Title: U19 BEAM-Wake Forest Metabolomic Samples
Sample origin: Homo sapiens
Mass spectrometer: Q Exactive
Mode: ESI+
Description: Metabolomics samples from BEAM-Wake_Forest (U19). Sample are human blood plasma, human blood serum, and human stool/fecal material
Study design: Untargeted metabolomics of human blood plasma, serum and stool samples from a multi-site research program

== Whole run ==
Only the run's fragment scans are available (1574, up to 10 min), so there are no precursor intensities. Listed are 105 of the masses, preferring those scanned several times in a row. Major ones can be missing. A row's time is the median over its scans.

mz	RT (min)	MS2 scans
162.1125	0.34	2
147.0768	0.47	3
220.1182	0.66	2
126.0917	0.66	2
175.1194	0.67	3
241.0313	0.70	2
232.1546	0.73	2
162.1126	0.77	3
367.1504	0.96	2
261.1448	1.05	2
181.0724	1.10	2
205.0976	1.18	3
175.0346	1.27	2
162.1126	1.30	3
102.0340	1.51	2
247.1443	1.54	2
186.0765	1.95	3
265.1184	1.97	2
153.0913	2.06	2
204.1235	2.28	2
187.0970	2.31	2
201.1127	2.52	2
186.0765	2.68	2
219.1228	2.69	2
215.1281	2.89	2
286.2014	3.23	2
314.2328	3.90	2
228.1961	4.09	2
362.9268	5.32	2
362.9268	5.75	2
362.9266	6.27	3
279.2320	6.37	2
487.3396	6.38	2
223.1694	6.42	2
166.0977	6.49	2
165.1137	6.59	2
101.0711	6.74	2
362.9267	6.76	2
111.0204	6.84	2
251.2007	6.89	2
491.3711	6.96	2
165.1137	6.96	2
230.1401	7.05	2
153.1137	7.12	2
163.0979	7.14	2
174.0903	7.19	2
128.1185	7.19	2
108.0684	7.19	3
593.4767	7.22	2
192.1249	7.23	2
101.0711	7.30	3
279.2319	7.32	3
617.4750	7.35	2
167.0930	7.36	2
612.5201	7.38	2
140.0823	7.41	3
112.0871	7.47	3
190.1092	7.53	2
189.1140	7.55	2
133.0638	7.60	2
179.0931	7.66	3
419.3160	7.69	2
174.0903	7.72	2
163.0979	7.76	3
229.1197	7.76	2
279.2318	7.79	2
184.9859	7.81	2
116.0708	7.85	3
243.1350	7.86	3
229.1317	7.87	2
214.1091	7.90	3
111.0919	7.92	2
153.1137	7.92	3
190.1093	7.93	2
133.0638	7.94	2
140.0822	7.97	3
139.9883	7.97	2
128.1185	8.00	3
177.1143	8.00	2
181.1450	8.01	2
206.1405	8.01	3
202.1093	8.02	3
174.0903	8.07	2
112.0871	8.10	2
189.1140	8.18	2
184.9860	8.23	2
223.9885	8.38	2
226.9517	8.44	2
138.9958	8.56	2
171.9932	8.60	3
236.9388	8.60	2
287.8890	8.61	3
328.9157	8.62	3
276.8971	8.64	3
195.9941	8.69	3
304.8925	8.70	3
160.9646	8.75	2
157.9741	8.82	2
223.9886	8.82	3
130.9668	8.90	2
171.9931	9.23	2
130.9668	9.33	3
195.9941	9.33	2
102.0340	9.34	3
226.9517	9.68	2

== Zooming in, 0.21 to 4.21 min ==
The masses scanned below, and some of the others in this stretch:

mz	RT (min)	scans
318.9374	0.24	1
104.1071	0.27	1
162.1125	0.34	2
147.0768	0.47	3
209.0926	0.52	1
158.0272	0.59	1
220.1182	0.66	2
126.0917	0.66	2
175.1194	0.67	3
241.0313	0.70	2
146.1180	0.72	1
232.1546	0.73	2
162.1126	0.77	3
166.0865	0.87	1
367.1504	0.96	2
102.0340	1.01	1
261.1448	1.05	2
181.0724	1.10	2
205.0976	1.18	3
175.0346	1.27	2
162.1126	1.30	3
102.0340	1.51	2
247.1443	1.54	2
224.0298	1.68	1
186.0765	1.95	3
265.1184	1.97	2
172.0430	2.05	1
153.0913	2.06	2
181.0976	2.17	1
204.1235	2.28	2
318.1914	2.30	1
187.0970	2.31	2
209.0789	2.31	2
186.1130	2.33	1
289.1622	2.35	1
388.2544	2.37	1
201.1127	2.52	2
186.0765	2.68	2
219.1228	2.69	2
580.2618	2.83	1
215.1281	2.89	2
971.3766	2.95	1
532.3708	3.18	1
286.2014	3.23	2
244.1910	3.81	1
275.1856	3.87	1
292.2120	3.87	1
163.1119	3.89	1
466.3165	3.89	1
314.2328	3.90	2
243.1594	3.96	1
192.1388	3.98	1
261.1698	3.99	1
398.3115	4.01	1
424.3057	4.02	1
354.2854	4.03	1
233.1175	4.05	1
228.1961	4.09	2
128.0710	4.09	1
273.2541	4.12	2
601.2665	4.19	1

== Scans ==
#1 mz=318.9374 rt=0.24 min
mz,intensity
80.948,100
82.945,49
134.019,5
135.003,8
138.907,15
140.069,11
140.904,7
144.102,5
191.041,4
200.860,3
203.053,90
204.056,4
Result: Reads as inorganic or metal-containing ion.

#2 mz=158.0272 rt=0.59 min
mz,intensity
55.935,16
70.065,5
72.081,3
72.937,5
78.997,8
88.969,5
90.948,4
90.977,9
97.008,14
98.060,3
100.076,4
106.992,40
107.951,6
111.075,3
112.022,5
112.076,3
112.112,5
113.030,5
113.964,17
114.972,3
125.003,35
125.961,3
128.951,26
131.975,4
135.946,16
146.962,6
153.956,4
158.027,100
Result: Reads as inorganic or metal-containing ion.

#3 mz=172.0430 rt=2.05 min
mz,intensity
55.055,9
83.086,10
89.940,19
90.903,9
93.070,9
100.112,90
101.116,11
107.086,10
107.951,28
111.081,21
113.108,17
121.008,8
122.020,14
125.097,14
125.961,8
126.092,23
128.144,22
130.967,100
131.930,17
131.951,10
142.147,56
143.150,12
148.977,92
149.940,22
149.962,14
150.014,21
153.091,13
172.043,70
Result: By mass alone: 93.070 C7H9+, 55.055 C4H7+.

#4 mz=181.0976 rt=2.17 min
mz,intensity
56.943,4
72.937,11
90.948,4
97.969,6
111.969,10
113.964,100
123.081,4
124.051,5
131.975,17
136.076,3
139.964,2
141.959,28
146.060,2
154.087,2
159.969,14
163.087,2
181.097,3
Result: Tentative composition C9H13N2O2+. Possibly formed in the source. Some main peaks are unassigned, so the spectrum may be mixed.

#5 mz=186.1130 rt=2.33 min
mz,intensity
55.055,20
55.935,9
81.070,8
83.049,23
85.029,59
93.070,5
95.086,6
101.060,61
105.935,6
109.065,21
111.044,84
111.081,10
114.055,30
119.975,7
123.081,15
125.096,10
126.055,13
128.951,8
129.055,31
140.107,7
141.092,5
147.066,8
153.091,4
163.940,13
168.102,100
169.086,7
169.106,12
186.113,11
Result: Tentative composition C9H16NO3+.
Peaks: 55.055 C4H7+; 81.070 C6H9+; 83.049 C5H7O+; 85.029 C4H5O2+; 93.070 C7H9+ (C2H7NO3 lost); 95.086 C7H11+ (C2H5NO3 lost); 101.060 C5H9O2+ (C4H7NO lost); 109.065 C7H9O+ (C2H7NO2 lost); 111.044 C6H7O2+ (C3H9NO lost); 111.081 C7H11O+ (C2H5NO2 lost); 114.055 C5H8NO2+ (C4H8O lost); 123.081 C8H11O+ (CH5NO2 lost); 125.096 C8H13O+ (CH3NO2 lost); 126.055 C6H8NO2+ (C3H8O lost); 129.055 C6H9O3+ (C3H7N lost); 140.107 C8H14NO+ (CH2O2 lost); 141.092 C8H13O2+ (CH3NO lost); 168.102 C9H14NO2+ (H2O lost); 169.086 C9H13O3+ (NH3 lost); 186.113 precursor

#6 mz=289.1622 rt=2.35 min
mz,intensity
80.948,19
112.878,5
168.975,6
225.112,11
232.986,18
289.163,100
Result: Composition C12H26NaO6+; not identified further. Another ion of the same compound would help confirm this.

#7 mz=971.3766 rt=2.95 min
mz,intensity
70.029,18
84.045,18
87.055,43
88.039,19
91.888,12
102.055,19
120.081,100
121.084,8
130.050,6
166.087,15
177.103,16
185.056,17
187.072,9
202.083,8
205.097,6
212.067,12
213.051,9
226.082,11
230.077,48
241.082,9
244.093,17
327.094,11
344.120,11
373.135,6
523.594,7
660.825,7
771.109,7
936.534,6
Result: By mass alone: 166.087 C9H12NO2+, 130.050 C5H8NO3+, 120.081 C8H10N+, 102.055 C4H8NO2+, 88.039 C3H6NO2+, 87.055 C3H7N2O+, 84.045 C4H6NO+, 70.029 C3H4NO+. Possible markers: 120.081 (phenylalanine immonium), 84.045 (glutamate or glutamine fragment).

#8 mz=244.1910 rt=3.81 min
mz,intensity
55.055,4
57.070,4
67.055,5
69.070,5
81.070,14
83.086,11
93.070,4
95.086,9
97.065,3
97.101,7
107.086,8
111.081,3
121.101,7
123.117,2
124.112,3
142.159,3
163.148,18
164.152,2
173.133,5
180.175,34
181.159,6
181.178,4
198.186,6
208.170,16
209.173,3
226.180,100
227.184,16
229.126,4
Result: Likely formula C13H25NO3 ([M+H]+, ion C13H26NO3+).
Peaks: 67.055 C5H7+; 69.070 C5H9+; 81.070 C6H9+; 83.086 C6H11+; 93.070 C7H9+; 95.086 C7H11+; 97.101 C7H13+; 107.086 C8H11+; 121.101 C9H13+; 163.148 C12H19+; 173.133 C13H17+; 180.175 C12H22N+ (CH2O2 + H2O lost); 181.159 C12H21O+ (CH5NO2 lost); 198.186 C12H24NO+ (CH2O2 lost); 208.170 C13H22NO+ (2 H2O lost); 226.180 C13H24NO2+ (H2O lost)
Structure candidates for C13H25NO3 [M+H]+, most likely first: 13-amino-13-oxotridecanoic acid, NC(=O)CCCCCCCCCCCC(=O)O (in silico) 21%; none of these 79%

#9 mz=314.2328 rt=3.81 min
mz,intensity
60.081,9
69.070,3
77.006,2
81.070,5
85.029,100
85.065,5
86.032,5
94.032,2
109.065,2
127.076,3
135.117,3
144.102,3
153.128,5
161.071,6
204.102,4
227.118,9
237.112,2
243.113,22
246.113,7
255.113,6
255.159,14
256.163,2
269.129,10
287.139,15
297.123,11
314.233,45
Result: Lipid: CAR 10:1 (C17H31NO4, [M+H]+).
Peaks: 60.081 C3H10N+; 81.070 C6H9+; 85.029 C4H5O2+; 85.065 C5H9O+; 153.128 C10H17O+; 255.159 C14H23O4+ (C3H9N lost); 314.233 precursor

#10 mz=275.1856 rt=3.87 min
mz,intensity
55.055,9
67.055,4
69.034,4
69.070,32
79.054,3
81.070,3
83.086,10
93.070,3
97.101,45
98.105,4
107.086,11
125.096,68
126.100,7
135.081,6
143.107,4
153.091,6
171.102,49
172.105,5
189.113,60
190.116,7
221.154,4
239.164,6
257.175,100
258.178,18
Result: Likely formula C14H26O5 ([M+H]+, ion C14H27O5+).
Peaks: 55.055 C4H7+; 67.055 C5H7+; 69.034 C4H5O+; 69.070 C5H9+; 83.086 C6H11+; 97.101 C7H13+; 107.086 C8H11+; 125.096 C8H13O+; 135.081 C9H11O+; 171.102 C9H15O3+; 189.113 C9H17O4+ (C5H10O lost); 221.154 C14H21O2+ (3 H2O lost); 239.164 C14H23O3+ (2 H2O lost); 257.175 C14H25O4+ (H2O lost)

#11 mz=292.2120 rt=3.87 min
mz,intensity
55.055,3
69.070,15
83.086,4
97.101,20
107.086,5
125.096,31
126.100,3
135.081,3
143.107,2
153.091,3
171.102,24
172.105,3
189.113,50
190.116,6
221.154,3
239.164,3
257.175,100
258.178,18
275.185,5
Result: Comes out with scan 10, and the two masses fit one molecule, C14H26O5, as [M+H]+ there and [M+NH4]+ here. [M+NH4]+ of C14H26O5; best candidate, uncertain: neopentyl glycol azelate, CC(C)(CO)COC(=O)CCCCCCCC(=O)O.
Peaks: 69.070 C5H9+; 83.086 C6H11+; 97.101 C7H13+; 107.086 C8H11+; 125.096 C8H13O+; 189.113 C9H17O4+; 257.175 C14H25O4+ (H2O + NH3 lost); 275.185 C14H27O5+ (NH3 lost)
Structure candidates for C14H26O5 [M+NH4]+, most likely first: neopentyl glycol azelate, CC(C)(CO)COC(=O)CCCCCCCC(=O)O 54%; 9-(5-hydroxypentoxy)-9-oxononanoic acid, O=C(O)CCCCCCCC(=O)OCCCCCO 4%; none of these 42%

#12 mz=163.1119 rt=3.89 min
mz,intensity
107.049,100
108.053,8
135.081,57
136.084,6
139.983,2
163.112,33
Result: Composition C11H15O+; not identified further.
Peaks: 107.049 C7H7O+ (C4H8 lost); 135.081 C9H11O+ (C2H4 lost); 163.112 precursor
Structure candidates for C11H16O2 [M+H-H2O]+, most likely first: 1-(4-ethoxyphenyl)propan-1-ol, CCOc1ccc(C(O)CC)cc1 18%; none of these 82%

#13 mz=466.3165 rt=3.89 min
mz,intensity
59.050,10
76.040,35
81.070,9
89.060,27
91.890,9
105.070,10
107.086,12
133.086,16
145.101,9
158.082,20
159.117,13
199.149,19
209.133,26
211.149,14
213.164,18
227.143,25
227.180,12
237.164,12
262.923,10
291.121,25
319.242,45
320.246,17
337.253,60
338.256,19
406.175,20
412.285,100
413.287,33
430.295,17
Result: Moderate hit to glycocholic acid, CC(CCC(O)=NCC(=O)O)C1CCC2C3C(O)CC4CC(O)CCC4(C)C3CC(O)C12C; C26H43NO6 as [M+H]+. The formula is firmer than the structure.
Peaks: 76.040 C2H6NO2+; 81.070 C6H9+; 105.070 C8H9+; 107.086 C8H11+; 145.101 C11H13+; 158.082 C7H12NO3+; 159.117 C12H15+; 199.149 C15H19+; 209.133 C16H17+; 211.149 C16H19+; 213.164 C16H21+; 227.143 C16H19O+; 227.180 C17H23+; 237.164 C18H21+; 319.242 C24H31+; 337.253 C24H33O+; 412.285 C26H38NO3+ (3 H2O lost); 430.295 C26H40NO4+ (2 H2O lost)

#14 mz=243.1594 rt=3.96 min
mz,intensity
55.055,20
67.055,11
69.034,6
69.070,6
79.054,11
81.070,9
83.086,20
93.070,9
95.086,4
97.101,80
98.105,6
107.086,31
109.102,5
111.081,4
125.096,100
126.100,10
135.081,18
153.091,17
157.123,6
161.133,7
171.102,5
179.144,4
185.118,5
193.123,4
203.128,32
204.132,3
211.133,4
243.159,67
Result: Composition C13H23O4+; not identified further.
Peaks: 55.055 C4H7+; 67.055 C5H7+; 69.034 C4H5O+; 69.070 C5H9+; 79.054 C6H7+; 81.070 C6H9+; 83.086 C6H11+; 93.070 C7H9+; 95.086 C7H11+; 97.101 C7H13+; 107.086 C8H11+; 109.102 C8H13+; 125.096 C8H13O+; 153.091 C9H13O2+ (C4H10O2 lost); 157.123 C9H17O2+ (C4H6O2 lost); 161.133 C12H17+; 171.102 C9H15O3+ (C4H8O lost); 179.144 C12H19O+ (CH2O2 + H2O lost); 185.118 C10H17O3+ (C3H6O lost); 193.123 C12H17O2+; 203.128 C10H19O4+ (C3H4 lost); 243.159 precursor

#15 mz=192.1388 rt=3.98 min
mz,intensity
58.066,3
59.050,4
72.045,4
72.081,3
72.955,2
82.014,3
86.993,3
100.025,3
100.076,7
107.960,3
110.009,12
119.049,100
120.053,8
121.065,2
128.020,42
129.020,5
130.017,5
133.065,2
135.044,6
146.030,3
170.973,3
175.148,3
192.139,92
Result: Composition C12H18NO+; not identified further.
Peaks: 100.076 C5H10NO+ (C7H8 lost); 119.049 C8H7O+ (C4H11N lost); 192.139 precursor

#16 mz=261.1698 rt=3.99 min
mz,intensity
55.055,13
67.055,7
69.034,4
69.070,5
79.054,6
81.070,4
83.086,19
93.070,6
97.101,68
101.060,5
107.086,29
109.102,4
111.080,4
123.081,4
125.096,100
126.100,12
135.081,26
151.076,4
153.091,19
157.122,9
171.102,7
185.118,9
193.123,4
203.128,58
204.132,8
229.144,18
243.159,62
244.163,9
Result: Likely formula C13H24O5 ([M+H]+, ion C13H25O5+).
Peaks: 55.055 C4H7+; 67.055 C5H7+; 69.034 C4H5O+; 69.070 C5H9+; 79.054 C6H7+; 81.070 C6H9+; 83.086 C6H11+; 93.070 C7H9+; 97.101 C7H13+; 101.060 C5H9O2+; 107.086 C8H11+; 111.080 C7H11O+; 125.096 C8H13O+; 135.081 C9H11O+; 157.122 C9H17O2+; 171.102 C9H15O3+ (C4H10O2 lost); 185.118 C10H17O3+ (C3H8O2 lost); 193.123 C12H17O2+; 203.128 C10H19O4+ (C3H6O lost); 229.144 C12H21O4+ (CH4O lost); 243.159 C13H23O4+ (H2O lost)
Structure candidates for C13H24O5 [M+H]+, most likely first: 9-O-(3-hydroxypropyl) 1-O-methyl nonanedioate, COC(=O)CCCCCCCC(=O)OCCCO (in silico) 15%; 9-(4-hydroxybutoxy)-9-oxononanoic acid, O=C(O)CCCCCCCC(=O)OCCCCO 4%; none of these 81%

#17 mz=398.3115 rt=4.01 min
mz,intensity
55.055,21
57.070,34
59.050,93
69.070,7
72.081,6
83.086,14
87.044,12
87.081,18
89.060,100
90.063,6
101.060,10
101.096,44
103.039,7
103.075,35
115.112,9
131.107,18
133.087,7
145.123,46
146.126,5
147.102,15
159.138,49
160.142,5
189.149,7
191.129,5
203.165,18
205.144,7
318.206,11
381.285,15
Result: Likely formula C19H40O7 ([M+NH4]+, ion C19H44NO7+).
Peaks: 55.055 C4H7+; 57.070 C4H9+; 59.050 C3H7O+; 69.070 C5H9+; 83.086 C6H11+; 87.044 C4H7O2+; 87.081 C5H11O+; 89.060 C4H9O2+; 101.060 C5H9O2+; 101.096 C6H13O+; 103.039 C4H7O3+; 103.075 C5H11O2+; 115.112 C7H15O+; 131.107 C7H15O2+; 133.087 C6H13O3+; 145.123 C8H17O2+; 147.102 C7H15O3+; 159.138 C9H19O2+; 189.149 C10H21O3+; 191.129 C9H19O4+; 203.165 C11H23O3+; 205.144 C10H21O4+; 381.285 C19H41O7+ (NH3 lost)
Structure candidates for C19H40O7 [M+NH4]+, most likely first: CCCCOCCOCCOCCOCCOCCOCCOCCC 11%; none of these 89%

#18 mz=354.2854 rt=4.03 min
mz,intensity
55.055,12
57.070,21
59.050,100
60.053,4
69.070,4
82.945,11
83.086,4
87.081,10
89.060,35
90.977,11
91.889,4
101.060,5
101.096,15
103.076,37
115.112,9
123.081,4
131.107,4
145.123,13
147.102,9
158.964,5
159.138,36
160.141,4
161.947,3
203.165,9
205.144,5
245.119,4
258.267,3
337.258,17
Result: Likely formula C17H36O6 ([M+NH4]+, ion C17H40NO6+). Class: Organooxygen compounds.
Peaks: 55.055 C4H7+; 57.070 C4H9+; 59.050 C3H7O+; 83.086 C6H11+; 87.081 C5H11O+; 89.060 C4H9O2+; 101.060 C5H9O2+; 101.096 C6H13O+; 103.076 C5H11O2+; 115.112 C7H15O+; 145.123 C8H17O2+; 147.102 C7H15O3+; 159.138 C9H19O2+; 337.258 C17H37O6+ (NH3 lost)

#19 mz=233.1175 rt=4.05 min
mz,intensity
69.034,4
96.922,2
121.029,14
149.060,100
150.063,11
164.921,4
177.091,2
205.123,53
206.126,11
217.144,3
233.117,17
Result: Composition C14H17O3+; not identified further.
Peaks: 121.029 C7H5O2+; 149.060 C9H9O2+ (C5H8O lost); 205.123 C13H17O2+ (CO lost); 233.117 precursor

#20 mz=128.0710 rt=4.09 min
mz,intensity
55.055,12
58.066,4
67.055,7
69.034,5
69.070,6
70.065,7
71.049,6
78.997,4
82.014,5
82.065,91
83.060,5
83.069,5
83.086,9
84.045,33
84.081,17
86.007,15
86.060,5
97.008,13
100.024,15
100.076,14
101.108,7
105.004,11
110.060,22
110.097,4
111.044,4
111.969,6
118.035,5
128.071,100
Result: Composition C6H10NO2+; not identified further.
Peaks: 55.055 C4H7+ (C2H3NO2 lost); 58.066 C3H8N+ (C3H2O2 lost); 67.055 C5H7+ (CH3NO2 lost); 69.034 C4H5O+ (C2H5NO lost); 69.070 C5H9+ (CHNO2 lost); 70.065 C4H8N+ (C2H2O2 lost); 71.049 C4H7O+ (C2H3NO lost); 82.065 C5H8N+ (CH2O2 lost); 84.045 C4H6NO+ (C2H4O lost); 84.081 C5H10N+ (CO2 lost); 86.060 C4H8NO+ (C2H2O lost); 100.076 C5H10NO+ (CO lost); 110.060 C6H8NO+ (H2O lost); 111.044 C6H7O2+ (NH3 lost); 128.071 precursor
Structure candidates for C6H11NO3 [M+H-H2O]+, most likely first: Allysine, NC(CCCC=O)C(=O)O 9%; 4-amino-5-oxohexanoic acid, CC(=O)C(N)CCC(=O)O 5%; none of these 86%

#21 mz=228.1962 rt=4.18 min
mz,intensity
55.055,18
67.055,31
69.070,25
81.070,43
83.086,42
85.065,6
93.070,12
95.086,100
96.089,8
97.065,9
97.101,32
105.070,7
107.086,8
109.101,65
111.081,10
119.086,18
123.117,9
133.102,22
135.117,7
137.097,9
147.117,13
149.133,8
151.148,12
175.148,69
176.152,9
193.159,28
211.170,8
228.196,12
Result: Composition C13H26NO2+; not identified further.
Peaks: 55.055 C4H7+; 67.055 C5H7+; 69.070 C5H9+; 81.070 C6H9+; 83.086 C6H11+; 85.065 C5H9O+; 93.070 C7H9+; 95.086 C7H11+; 97.065 C6H9O+; 97.101 C7H13+; 105.070 C8H9+; 107.086 C8H11+; 109.101 C8H13+; 111.081 C7H11O+; 119.086 C9H11+; 123.117 C9H15+; 133.102 C10H13+; 135.117 C10H15+; 147.117 C11H15+; 149.133 C11H17+; 151.148 C11H19+ (C2H7NO2 lost); 175.148 C13H19+ (2 H2O + NH3 lost); 193.159 C13H21O+ (H2O + NH3 lost); 211.170 C13H23O2+ (NH3 lost); 228.196 precursor

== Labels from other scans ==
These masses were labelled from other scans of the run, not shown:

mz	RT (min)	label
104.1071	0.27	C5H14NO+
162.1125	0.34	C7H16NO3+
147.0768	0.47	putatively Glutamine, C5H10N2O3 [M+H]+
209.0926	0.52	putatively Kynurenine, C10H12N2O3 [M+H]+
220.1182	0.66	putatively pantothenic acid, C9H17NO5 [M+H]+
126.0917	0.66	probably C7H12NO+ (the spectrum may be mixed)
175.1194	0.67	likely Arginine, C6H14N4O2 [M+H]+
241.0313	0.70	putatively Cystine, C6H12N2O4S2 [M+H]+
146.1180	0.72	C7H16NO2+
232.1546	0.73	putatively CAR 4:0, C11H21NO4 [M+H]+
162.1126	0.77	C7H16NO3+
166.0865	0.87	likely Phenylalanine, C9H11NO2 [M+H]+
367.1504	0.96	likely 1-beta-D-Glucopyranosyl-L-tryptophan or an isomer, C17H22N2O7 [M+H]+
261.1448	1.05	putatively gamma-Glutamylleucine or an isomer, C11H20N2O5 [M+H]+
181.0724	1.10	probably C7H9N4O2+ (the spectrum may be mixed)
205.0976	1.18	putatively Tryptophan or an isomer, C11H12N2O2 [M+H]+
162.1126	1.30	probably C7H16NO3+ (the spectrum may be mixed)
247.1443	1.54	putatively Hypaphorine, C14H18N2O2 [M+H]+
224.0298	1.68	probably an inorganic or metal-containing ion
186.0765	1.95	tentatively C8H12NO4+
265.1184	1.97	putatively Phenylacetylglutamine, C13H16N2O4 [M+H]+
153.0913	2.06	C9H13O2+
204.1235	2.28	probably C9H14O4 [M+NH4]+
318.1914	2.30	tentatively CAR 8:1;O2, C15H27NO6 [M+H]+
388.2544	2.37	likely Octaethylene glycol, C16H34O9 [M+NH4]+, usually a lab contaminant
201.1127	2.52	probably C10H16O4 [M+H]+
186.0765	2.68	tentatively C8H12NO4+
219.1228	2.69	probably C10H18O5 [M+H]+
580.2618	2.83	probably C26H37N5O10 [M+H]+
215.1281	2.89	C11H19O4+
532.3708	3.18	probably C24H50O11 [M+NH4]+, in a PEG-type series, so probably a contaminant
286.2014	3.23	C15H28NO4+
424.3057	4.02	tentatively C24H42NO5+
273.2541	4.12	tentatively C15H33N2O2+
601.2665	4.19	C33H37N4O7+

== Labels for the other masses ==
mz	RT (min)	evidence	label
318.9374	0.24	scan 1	probably an inorganic or metal-containing ion
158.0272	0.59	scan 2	probably an inorganic or metal-containing ion
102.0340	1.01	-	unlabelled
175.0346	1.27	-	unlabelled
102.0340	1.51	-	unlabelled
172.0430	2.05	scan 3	unlabelled
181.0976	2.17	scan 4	tentatively C9H13N2O2+ (the spectrum may be mixed)
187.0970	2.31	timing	probably [M+H]+ of the molecule that gives 204.1235 (C9H14O4)
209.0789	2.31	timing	probably [M+Na]+ of the molecule that gives 204.1235 (C9H14O4)
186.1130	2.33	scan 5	tentatively C9H16NO3+
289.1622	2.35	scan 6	probably C12H26NaO6+
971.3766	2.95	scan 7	unlabelled
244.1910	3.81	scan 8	probably C13H25NO3 [M+H]+
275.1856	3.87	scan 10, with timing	probably [M+H]+ of the molecule that gives 292.2120 (tentatively neopentyl glycol azelate), usually a lab contaminant
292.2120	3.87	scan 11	tentatively neopentyl glycol azelate, C14H26O5 [M+NH4]+, usually a lab contaminant
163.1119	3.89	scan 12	C11H15O+
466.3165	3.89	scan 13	tentatively glycocholic acid or an isomer, C26H43NO6 [M+H]+
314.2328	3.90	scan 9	CAR 10:1, C17H31NO4 [M+H]+
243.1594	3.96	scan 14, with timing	probably [M+H-H2O]+ of the molecule that gives 261.1698 (C13H24O5)
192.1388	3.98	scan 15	C12H18NO+
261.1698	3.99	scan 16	probably C13H24O5 [M+H]+
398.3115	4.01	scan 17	probably C19H40O7 [M+NH4]+
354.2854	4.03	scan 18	probably C17H36O6 [M+NH4]+
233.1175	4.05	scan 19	C14H17O3+
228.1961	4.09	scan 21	C13H26NO2+
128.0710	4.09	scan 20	C6H10NO2+

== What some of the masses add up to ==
- At 2.28 min, 3 masses probably come from one molecule, C9H14O4: 204.1235 [M+NH4]+, 187.0970 [M+H]+ and 209.0789 [M+Na]+.
- At 3.87 min, 2 masses probably come from one molecule, tentatively neopentyl glycol azelate (C14H26O5), usually a lab contaminant: 292.2120 [M+NH4]+ and 275.1856 [M+H]+.
- At 3.99 min, 2 masses probably come from one molecule, C13H24O5: 261.1698 [M+H]+ and 243.1594 [M+H-H2O]+.